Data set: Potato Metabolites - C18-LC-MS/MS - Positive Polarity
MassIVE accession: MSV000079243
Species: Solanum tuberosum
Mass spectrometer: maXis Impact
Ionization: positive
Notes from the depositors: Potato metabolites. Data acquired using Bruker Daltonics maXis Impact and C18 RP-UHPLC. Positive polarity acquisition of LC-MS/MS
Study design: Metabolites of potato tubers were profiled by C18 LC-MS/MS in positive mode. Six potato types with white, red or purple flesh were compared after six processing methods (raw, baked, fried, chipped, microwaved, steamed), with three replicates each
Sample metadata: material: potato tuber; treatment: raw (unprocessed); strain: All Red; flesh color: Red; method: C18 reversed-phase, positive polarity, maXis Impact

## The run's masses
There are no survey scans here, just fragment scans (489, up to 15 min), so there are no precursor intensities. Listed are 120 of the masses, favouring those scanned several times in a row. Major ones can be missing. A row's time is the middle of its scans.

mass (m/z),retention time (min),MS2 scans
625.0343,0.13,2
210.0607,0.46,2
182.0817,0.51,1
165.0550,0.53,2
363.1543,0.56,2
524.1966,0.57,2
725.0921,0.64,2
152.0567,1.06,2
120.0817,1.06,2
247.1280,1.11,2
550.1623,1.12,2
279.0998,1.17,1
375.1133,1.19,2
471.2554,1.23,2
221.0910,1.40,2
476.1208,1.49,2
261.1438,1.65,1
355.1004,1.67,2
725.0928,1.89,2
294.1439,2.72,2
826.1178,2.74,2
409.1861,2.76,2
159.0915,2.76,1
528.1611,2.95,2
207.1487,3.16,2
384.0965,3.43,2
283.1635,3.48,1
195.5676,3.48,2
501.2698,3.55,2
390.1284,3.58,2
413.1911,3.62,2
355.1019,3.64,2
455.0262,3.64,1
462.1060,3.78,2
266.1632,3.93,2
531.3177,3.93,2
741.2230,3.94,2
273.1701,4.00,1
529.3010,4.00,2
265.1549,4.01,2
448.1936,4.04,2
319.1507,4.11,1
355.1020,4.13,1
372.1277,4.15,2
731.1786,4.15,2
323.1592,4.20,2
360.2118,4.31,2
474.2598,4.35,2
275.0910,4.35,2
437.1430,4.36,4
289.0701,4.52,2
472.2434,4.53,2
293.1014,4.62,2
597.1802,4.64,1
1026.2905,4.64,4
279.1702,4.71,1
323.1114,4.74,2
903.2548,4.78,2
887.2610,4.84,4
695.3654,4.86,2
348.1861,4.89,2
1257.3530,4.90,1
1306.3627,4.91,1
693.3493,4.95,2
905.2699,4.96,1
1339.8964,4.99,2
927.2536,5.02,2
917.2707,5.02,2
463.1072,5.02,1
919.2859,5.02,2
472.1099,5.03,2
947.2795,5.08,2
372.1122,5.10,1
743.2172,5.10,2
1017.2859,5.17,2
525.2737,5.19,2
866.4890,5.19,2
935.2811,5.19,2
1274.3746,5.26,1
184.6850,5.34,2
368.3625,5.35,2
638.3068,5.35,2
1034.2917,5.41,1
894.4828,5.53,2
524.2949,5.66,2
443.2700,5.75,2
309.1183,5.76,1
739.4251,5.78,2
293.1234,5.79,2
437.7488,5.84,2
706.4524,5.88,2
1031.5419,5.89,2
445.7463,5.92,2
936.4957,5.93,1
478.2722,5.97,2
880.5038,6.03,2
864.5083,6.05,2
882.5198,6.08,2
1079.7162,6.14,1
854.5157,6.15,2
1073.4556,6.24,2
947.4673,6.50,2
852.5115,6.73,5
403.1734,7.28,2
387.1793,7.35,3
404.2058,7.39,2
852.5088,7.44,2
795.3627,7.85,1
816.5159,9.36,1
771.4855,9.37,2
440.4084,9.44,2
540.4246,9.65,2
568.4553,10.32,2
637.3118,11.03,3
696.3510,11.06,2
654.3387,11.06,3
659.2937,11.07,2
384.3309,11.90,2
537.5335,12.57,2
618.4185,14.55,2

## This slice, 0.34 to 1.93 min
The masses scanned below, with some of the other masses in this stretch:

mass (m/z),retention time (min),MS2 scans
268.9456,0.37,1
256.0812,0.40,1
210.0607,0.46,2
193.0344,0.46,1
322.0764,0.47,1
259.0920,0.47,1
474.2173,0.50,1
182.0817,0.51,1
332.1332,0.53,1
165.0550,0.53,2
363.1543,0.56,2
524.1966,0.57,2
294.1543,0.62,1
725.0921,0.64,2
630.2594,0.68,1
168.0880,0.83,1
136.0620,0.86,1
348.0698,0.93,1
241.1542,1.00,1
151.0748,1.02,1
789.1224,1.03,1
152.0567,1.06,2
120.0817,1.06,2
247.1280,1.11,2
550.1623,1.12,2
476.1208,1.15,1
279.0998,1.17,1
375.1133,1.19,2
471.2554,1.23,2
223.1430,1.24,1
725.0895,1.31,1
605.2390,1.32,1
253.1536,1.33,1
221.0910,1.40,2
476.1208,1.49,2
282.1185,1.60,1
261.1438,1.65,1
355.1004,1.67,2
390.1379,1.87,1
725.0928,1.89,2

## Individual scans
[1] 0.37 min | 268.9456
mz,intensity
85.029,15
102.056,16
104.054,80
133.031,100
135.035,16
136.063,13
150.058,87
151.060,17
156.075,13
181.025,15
Formula: undetermined. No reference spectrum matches.

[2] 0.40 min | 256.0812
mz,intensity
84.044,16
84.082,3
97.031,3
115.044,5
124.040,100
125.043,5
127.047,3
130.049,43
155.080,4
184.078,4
[M+H]+ of C11H13NO6; best candidate, uncertain: ribosylnicotinic acid, O=C([O-])c1ccc[n+](C2OC(CO)C(O)C2O)c1.
Structure candidates for C11H13NO6 [M+H]+, most likely first: 0.70 ribosylnicotinic acid, O=C([O-])c1ccc[n+](C2OC(CO)C(O)C2O)c1; 0.30 something else
Assigned peaks: 84.044: C4H6NO+ (C7H8O5 lost); 124.040: C6H6NO2+ (C5H8O4 lost); 130.049: C5H8NO3+ (C6H6O3 lost)

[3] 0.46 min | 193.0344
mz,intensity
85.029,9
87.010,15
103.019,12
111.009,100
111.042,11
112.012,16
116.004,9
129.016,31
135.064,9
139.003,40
Likely Citric acid, O=C(O)CC(O)(CC(=O)O)C(=O)O (C6H8O7, [M+H]+). Class: Carboxylic acids and derivatives. This scan alone may not settle the call.
Structure candidates for C6H8O7 [M+H]+, most likely first: 0.81 Citric acid, O=C(O)CC(O)(CC(=O)O)C(=O)O; 0.19 something else
Assigned peaks: 85.029: C4H5O2+ (C2H4O5 lost); 111.009: C5H3O3+

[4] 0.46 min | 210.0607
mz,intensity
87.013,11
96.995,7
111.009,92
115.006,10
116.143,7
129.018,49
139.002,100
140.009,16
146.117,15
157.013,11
Comes out with scan 3, and together they fit one molecule, C6H8O7, as [M+H]+ there and [M+NH4]+ here. That would make the ion C6H12NO7+.
Structure candidates for C6H8O7 [M+NH4]+, most likely first: 0.39 Citric acid, O=C(O)CC(O)(CC(=O)O)C(=O)O; 0.04 2-[(3R)-3,5,5-trihydroxy-2-oxooxolan-3-yl]acetic acid, O=C(O)CC1(O)CC(O)(O)OC1=O; 0.57 something else
Assigned peaks: 111.009: C5H3O3+; 129.018: C5H5O4+; 157.013: C6H5O5+ (2 H2O + NH3 lost)

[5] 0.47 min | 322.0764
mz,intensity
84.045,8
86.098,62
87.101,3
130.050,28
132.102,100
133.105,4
C11H16NO10+; most likely C11H15NO10 as [M+H]+. No structure assigned.

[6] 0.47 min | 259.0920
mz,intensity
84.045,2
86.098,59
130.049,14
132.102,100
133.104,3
Composition C10H15N2O6+; not identified further.

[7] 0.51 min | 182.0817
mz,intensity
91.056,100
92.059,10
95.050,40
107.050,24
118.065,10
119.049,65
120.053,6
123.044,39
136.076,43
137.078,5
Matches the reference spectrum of Tyrosine. Formula C9H11NO3, ion [M+H]+, structure NC(Cc1ccc(O)cc1)C(=O)O.
Assigned peaks: 107.050: C7H7O+ hydroxybenzyl; 119.049: C8H7O+ (CH5NO2 lost); 123.044: C7H7O2+ (C2H5NO lost); 136.076: C8H10NO+ tyrosine immonium

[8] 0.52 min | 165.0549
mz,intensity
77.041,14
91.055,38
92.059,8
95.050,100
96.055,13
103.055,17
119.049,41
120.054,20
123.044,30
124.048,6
Composition C9H9O3+; not identified further.
Assigned peaks: 91.055: C7H7+ (C2H2O3 lost); 95.050: C6H7O+ (C3H2O2 lost); 103.055: C8H7+ (CH2O3 lost); 119.049: C8H7O+ (CH2O2 lost); 123.044: C7H7O2+ (C2H2O lost)

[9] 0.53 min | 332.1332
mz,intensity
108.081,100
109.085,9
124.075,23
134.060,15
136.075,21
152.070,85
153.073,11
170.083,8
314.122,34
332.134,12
Tentatively Pyridoxine + O-Hex, Cc1ncc(COC2OC(CO)C(O)C(O)C2O)c(CO)c1O or a related isomer (C14H21NO8, [M+H]+). Class: Pyridines and derivatives.
Structure candidates for C14H21NO8 [M+H]+, most likely first: 0.24 Pyridoxine + O-Hex, Cc1ncc(COC2OC(CO)C(O)C(O)C2O)c(CO)c1O; 0.06 Cc1ncc(COCC2OC(O)C(O)C(O)C2O)c(CO)c1O; 0.04 Cc1ncc(COC2(CO)OC(CO)C(O)C2O)c(CO)c1O; 0.66 something else
Assigned peaks: 108.081: C7H10N+; 124.075: C7H10NO+; 134.060: C8H8NO+ (C6H14O7 lost); 136.075: C8H10NO+ (C6H12O7 lost); 152.070: C8H10NO2+ (C6H12O6 lost); 314.122: C14H20NO7+ (H2O lost); 332.134: C14H22NO8+ (precursor)

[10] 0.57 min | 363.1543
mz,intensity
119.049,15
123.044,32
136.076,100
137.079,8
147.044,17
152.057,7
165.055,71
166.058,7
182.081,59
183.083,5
Elutes with scan 7, and together they fit one molecule, C9H11NO3, as [M+H]+ there and [2M+H]+ here. The ion is then C18H23N2O6+.
Assigned peaks: 119.049: C8H7O+; 123.044: C7H7O2+; 136.076: C8H10NO+; 147.044: C9H7O2+; 165.055: C9H9O3+ (C9H14N2O3 lost); 182.081: C9H12NO3+ (C9H11NO3 lost)

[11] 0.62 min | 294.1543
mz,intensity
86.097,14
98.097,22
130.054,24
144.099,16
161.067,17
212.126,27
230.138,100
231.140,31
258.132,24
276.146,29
C12H24NO7+; most likely C12H23NO7 as [M+H]+. No structure assigned.
Assigned peaks: 86.097: C5H12N+; 98.097: C6H12N+ (C6H12O7 lost); 230.138: C11H20NO4+ (CH2O2 + H2O lost); 258.132: C12H20NO5+ (2 H2O lost); 276.146: C12H22NO6+ (H2O lost)

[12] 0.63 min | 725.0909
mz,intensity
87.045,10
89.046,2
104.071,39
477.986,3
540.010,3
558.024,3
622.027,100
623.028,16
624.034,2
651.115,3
Fragments with one fitting formula: 104.071 C4H10NO2+, 87.045 C4H7O2+. Formula: undetermined. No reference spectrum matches.

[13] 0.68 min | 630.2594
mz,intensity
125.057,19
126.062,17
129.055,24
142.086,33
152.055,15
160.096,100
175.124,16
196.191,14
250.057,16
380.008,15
Ion formula probably C25H44NO17+.
Assigned peaks: 129.055: C6H9O3+; 152.055: C4H10NO5+; 160.096: C7H14NO3+; 250.057: C8H12NO8+

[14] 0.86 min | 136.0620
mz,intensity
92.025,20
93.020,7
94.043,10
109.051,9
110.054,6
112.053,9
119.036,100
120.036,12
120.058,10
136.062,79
Composition C5H6N5+; not identified further. This scan alone may not settle the call.
Assigned peaks: 92.025: C4H2N3+ (CH4N2 lost); 109.051: C4H5N4+ (HCN lost); 119.036: C5H3N4+ (NH3 lost); 136.062: C5H6N5+ (precursor)

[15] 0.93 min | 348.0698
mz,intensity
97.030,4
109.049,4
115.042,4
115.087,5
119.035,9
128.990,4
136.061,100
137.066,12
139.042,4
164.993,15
Likely adenosine 5'-monophosphate, Nc1ncnc2c1ncn2C1OC(COP(=O)(O)O)C(O)C1O or a close isomer (C10H14N5O7P, [M+H]+).
Assigned peaks: 115.087: C5H11N2O+; 119.035: C5H3N4+

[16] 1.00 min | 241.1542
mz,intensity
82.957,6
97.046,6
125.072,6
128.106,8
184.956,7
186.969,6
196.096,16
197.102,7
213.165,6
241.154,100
Ion formula probably C12H21N2O3+.

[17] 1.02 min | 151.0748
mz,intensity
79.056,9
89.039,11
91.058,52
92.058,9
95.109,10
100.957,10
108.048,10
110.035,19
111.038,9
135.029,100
C9H11O2+; most likely C9H10O2 as [M+H]+. No structure assigned. Some main peaks are unassigned, so the spectrum may be mixed.

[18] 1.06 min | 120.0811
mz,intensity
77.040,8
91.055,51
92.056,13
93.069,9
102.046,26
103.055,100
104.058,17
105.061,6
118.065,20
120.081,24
Composition C8H10N+; not identified further. This scan alone may not settle the call.
Assigned peaks: 91.055: C7H7+ (CH3N lost); 93.069: C7H9+ (HCN lost); 102.046: C8H6+•; 103.055: C8H7+ (NH3 lost); 120.081: C8H10N+ (precursor)

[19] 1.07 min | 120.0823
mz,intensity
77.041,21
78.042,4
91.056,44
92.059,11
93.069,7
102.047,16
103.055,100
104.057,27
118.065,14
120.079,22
Neutral losses: NH3 to 103.055. Fragments with one fitting formula: 118.065 C8H8N+, 103.055 C8H7+, 93.069 C7H9+. Formula: undetermined. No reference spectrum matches.

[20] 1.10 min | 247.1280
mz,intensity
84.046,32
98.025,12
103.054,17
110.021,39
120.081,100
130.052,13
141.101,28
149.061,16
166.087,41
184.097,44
Ion formula probably C10H19N2O5+. Class: Carboxylic acids and derivatives.
Assigned peaks: 98.025: C4H4NO2+ (C6H15NO3 lost); 103.054: C8H7+; 120.081: C8H10N+; 130.052: C8H6N2+•; 141.101: C7H13N2O+ (C3H6O4 lost); 149.061: C9H9O2+; 166.087: C9H12NO2+; 184.097: C9H14NO3+ (CH5NO2 lost)

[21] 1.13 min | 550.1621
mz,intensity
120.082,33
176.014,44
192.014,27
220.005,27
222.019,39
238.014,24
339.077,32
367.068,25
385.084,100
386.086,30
Fragments with one fitting formula: 120.082 C8H10N+. Possible markers: 120.082 (phenylalanine immonium). Formula: undetermined. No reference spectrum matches.

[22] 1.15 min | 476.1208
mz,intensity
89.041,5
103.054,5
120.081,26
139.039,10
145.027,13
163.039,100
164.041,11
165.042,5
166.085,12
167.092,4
C19H26NO11S+; most likely C19H25NO11S as [M+H]+. No structure assigned.
Assigned peaks: 89.041: C4H9S+; 103.054: C8H7+; 120.081: C8H10N+; 139.039: C7H7O3+; 145.027: C9H5O2+; 163.039: C9H7O3+; 166.085: C9H12NO2+

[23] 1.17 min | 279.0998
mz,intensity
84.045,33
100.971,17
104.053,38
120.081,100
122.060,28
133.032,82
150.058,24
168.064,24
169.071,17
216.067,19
Likely gamma-Glutamylmethionine, CSCCC(NC(=O)CCC(N)C(=O)O)C(=O)O or a close isomer (C10H18N2O5S, [M+H]+).
Structure candidates for C10H18N2O5S [M+H]+, most likely first: 0.45 gamma-Glutamylmethionine, CSCCC(NC(=O)CCC(N)C(=O)O)C(=O)O; 0.03 CCOC(=O)C(CS)NC(=O)CCC(N)C(=O)O; 0.03 NC(CCC(=O)NC(CCCS)C(=O)O)C(=O)O (in silico); 0.49 something else
Assigned peaks: 84.045: C4H6NO+ (C6H13NO4S lost); 104.053: C4H10NS+ (C6H9NO5 lost); 120.081: C8H10N+; 122.060: C7H8NO+; 133.032: C5H9O2S+ (C5H10N2O3 lost); 150.058: C5H12NO2S+ (C5H7NO3 lost); 168.064: C8H10NO3+; 216.067: C9H14NO3S+ (CH5NO2 lost)

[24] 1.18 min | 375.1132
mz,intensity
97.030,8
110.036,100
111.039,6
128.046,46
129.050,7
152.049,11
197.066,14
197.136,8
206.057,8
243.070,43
C13H19N4O9+; most likely C13H18N4O9 as [M+H]+. No structure assigned.
Structure candidates for C13H18N4O9 [M+H]+, most likely first: 0.46 Nc1c(C(=O)NC(CC(=O)O)C(=O)O)ncn1C1OC(CO)C(O)C1O; 0.07 NC(CC(=O)O)C(=O)OCC1OC(n2ccc(NO)nc2=O)C(O)C1O; 0.47 something else
Assigned peaks: 128.046: C4H6N3O2+; 152.049: C11H6N+

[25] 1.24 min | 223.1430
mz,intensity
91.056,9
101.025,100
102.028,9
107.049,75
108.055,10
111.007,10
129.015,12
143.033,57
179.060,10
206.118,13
Ion formula probably C12H19N2O2+.
Assigned peaks: 107.049: C7H7O+ (C5H12N2O lost); 206.118: C12H16NO2+ (NH3 lost)

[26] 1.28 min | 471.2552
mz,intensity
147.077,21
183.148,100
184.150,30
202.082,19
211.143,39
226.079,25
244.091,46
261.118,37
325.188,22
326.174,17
Ion formula probably C20H35N6O7+.
Assigned peaks: 147.077: C5H11N2O3+; 183.148: C10H19N2O+; 202.082: C7H12N3O4+; 261.118: C9H17N4O5+; 325.188: C15H25N4O4+ (C5H10N2O3 lost)

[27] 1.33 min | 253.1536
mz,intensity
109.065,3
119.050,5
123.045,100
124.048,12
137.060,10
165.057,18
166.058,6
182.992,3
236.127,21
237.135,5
[M+H]+ of C13H20N2O3; best candidate, uncertain: N-(4-aminobutyl)-3-(3,4-dihydroxyphenyl)propanimidic acid, NCCCCNC(=O)CCc1ccc(O)c(O)c1.
Structure candidates for C13H20N2O3 [M+H]+, most likely first: 0.70 N-(4-aminobutyl)-3-(3,4-dihydroxyphenyl)propanimidic acid, NCCCCNC(=O)CCc1ccc(O)c(O)c1; 0.30 something else
Assigned peaks: 119.050: C8H7O+ (C5H14N2O2 lost); 123.045: C7H7O2+ (C6H14N2O lost); 137.060: C8H9O2+ (C5H12N2O lost); 236.127: C13H18NO3+ (NH3 lost)

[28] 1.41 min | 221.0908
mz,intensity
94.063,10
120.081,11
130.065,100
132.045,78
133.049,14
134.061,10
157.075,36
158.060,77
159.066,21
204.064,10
[M+H]+ of C11H12N2O3; best candidate, uncertain: Oxindolylalanine, NC(CC1C(=O)Nc2ccccc21)C(=O)O.
Structure candidates for C11H12N2O3 [M+H]+, most likely first: 0.52 Oxindolylalanine, NC(CC1C(=O)Nc2ccccc21)C(=O)O; 0.03 2-amino-3-(3-hydroxyindol-3-yl)propanoic acid, NC(CC1(O)C=Nc2ccccc21)C(=O)O; 0.03 NC1CC2(O)C(O)c3ccccc3N2C1=O (in silico); 0.42 something else
Assigned peaks: 120.081: C8H10N+ (C3H3NO3 lost); 130.065: C9H8N+ (C2H5NO3 lost); 132.045: C8H6NO+ (C3H7NO2 lost); 134.061: C8H8NO+ (C3H5NO2 lost); 157.075: C10H9N2+ (CH2O2 + H2O lost); 158.060: C10H8NO+ (CH5NO2 lost); 204.064: C11H10NO3+ (NH3 lost)

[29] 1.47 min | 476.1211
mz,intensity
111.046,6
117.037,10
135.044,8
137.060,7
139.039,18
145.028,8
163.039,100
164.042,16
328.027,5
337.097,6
Composition C19H26NO11S+; not identified further.
Assigned peaks: 117.037: C5H9OS+; 135.044: C8H7O2+; 137.060: C8H9O2+; 139.039: C7H7O3+; 145.028: C9H5O2+; 163.039: C9H7O3+; 328.027: C16H10NO5S+

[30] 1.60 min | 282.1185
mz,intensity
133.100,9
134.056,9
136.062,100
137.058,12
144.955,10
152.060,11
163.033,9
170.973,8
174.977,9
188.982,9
Ion formula probably C11H16N5O4+.
Assigned peaks: 134.056: C3H8N3O3+ (C8H8N2O lost); 136.062: C5H6N5+ (C6H10O4 lost); 137.058: C6H7N3O+•

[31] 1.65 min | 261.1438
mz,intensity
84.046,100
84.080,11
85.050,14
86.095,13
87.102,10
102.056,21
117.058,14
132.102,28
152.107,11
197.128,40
C11H21N2O5+; most likely C11H20N2O5 as [M+H]+. No structure assigned.

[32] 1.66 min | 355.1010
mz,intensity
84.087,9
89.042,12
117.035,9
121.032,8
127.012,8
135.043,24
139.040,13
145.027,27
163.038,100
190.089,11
C16H19O9+; most likely C16H18O9 as [M+H]+. No structure assigned.
Assigned peaks: 139.040: C7H7O3+; 163.038: C9H7O3+ (C7H12O6 lost)

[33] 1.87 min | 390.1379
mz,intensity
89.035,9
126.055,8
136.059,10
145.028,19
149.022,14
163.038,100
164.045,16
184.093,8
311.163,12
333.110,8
C16H24NO10+; most likely C16H20O10 as [M+NH4]+. No structure assigned. This scan alone may not settle the call.
Assigned peaks: 145.028: C9H5O2+; 163.038: C9H7O3+

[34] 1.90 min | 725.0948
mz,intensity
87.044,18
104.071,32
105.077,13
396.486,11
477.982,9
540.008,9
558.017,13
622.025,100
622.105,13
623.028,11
Fragments with one fitting formula: 104.071 C4H10NO2+, 87.044 C4H7O2+. Formula: undetermined. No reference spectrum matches.

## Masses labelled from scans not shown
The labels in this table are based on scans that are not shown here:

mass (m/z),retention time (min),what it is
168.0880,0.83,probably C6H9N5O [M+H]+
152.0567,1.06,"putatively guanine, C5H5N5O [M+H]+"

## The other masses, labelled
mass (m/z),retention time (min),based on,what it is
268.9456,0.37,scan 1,no label
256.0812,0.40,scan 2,"tentatively ribosylnicotinic acid, C11H13NO6 [M+H]+"
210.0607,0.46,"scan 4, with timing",probably [M+NH4]+ of the molecule that gives 193.0344 (likely Citric acid)
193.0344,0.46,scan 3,"likely Citric acid, C6H8O7 [M+H]+"
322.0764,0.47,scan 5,probably C11H15NO10 [M+H]+
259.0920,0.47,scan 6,probably C10H15N2O6+
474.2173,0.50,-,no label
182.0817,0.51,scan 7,"putatively Tyrosine, C9H11NO3 [M+H]+"
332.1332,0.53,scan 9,"tentatively Pyridoxine + O-Hex or an isomer, C14H21NO8 [M+H]+"
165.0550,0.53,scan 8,C9H9O3+
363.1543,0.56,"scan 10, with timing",probably [2M+H]+ of the molecule that gives 182.0817 (putatively Tyrosine)
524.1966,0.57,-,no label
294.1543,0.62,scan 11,probably C12H23NO7 [M+H]+
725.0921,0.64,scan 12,no label
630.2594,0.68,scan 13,tentatively C25H44NO17+
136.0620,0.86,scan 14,probably C5H6N5+
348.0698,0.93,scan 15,"likely adenosine 5'-monophosphate or an isomer, C10H14N5O7P [M+H]+"
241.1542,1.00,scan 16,tentatively C12H21N2O3+
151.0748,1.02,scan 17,probably C9H10O2 [M+H]+ (the spectrum may be mixed)
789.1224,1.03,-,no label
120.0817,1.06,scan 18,probably C8H10N+
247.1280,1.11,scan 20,tentatively C10H19N2O5+
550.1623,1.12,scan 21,no label
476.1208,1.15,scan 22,probably C19H25NO11S [M+H]+
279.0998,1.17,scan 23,"likely gamma-Glutamylmethionine or an isomer, C10H18N2O5S [M+H]+"
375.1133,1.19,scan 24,probably C13H18N4O9 [M+H]+
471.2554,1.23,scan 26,tentatively C20H35N6O7+
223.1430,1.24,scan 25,tentatively C12H19N2O2+
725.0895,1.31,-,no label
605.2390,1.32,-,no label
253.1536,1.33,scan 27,"tentatively N-(4-aminobutyl)-3-(3,4-dihydroxyphenyl)propanimidic acid, C13H20N2O3 [M+H]+"
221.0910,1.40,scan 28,"tentatively Oxindolylalanine, C11H12N2O3 [M+H]+"
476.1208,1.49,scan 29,C19H26NO11S+
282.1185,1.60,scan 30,tentatively C11H16N5O4+
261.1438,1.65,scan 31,probably C11H20N2O5 [M+H]+
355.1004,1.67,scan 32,probably C16H18O9 [M+H]+
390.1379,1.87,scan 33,probably C16H20O10 [M+NH4]+
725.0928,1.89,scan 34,no label

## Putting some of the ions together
- At 0.46 min, 2 masses probably come from one molecule, likely Citric acid (C6H8O7): 193.0344 [M+H]+ and 210.0607 [M+NH4]+.
- At 0.51 min, 2 masses probably come from one molecule, putatively Tyrosine (C9H11NO3): 182.0817 [M+H]+ and 363.1543 [2M+H]+.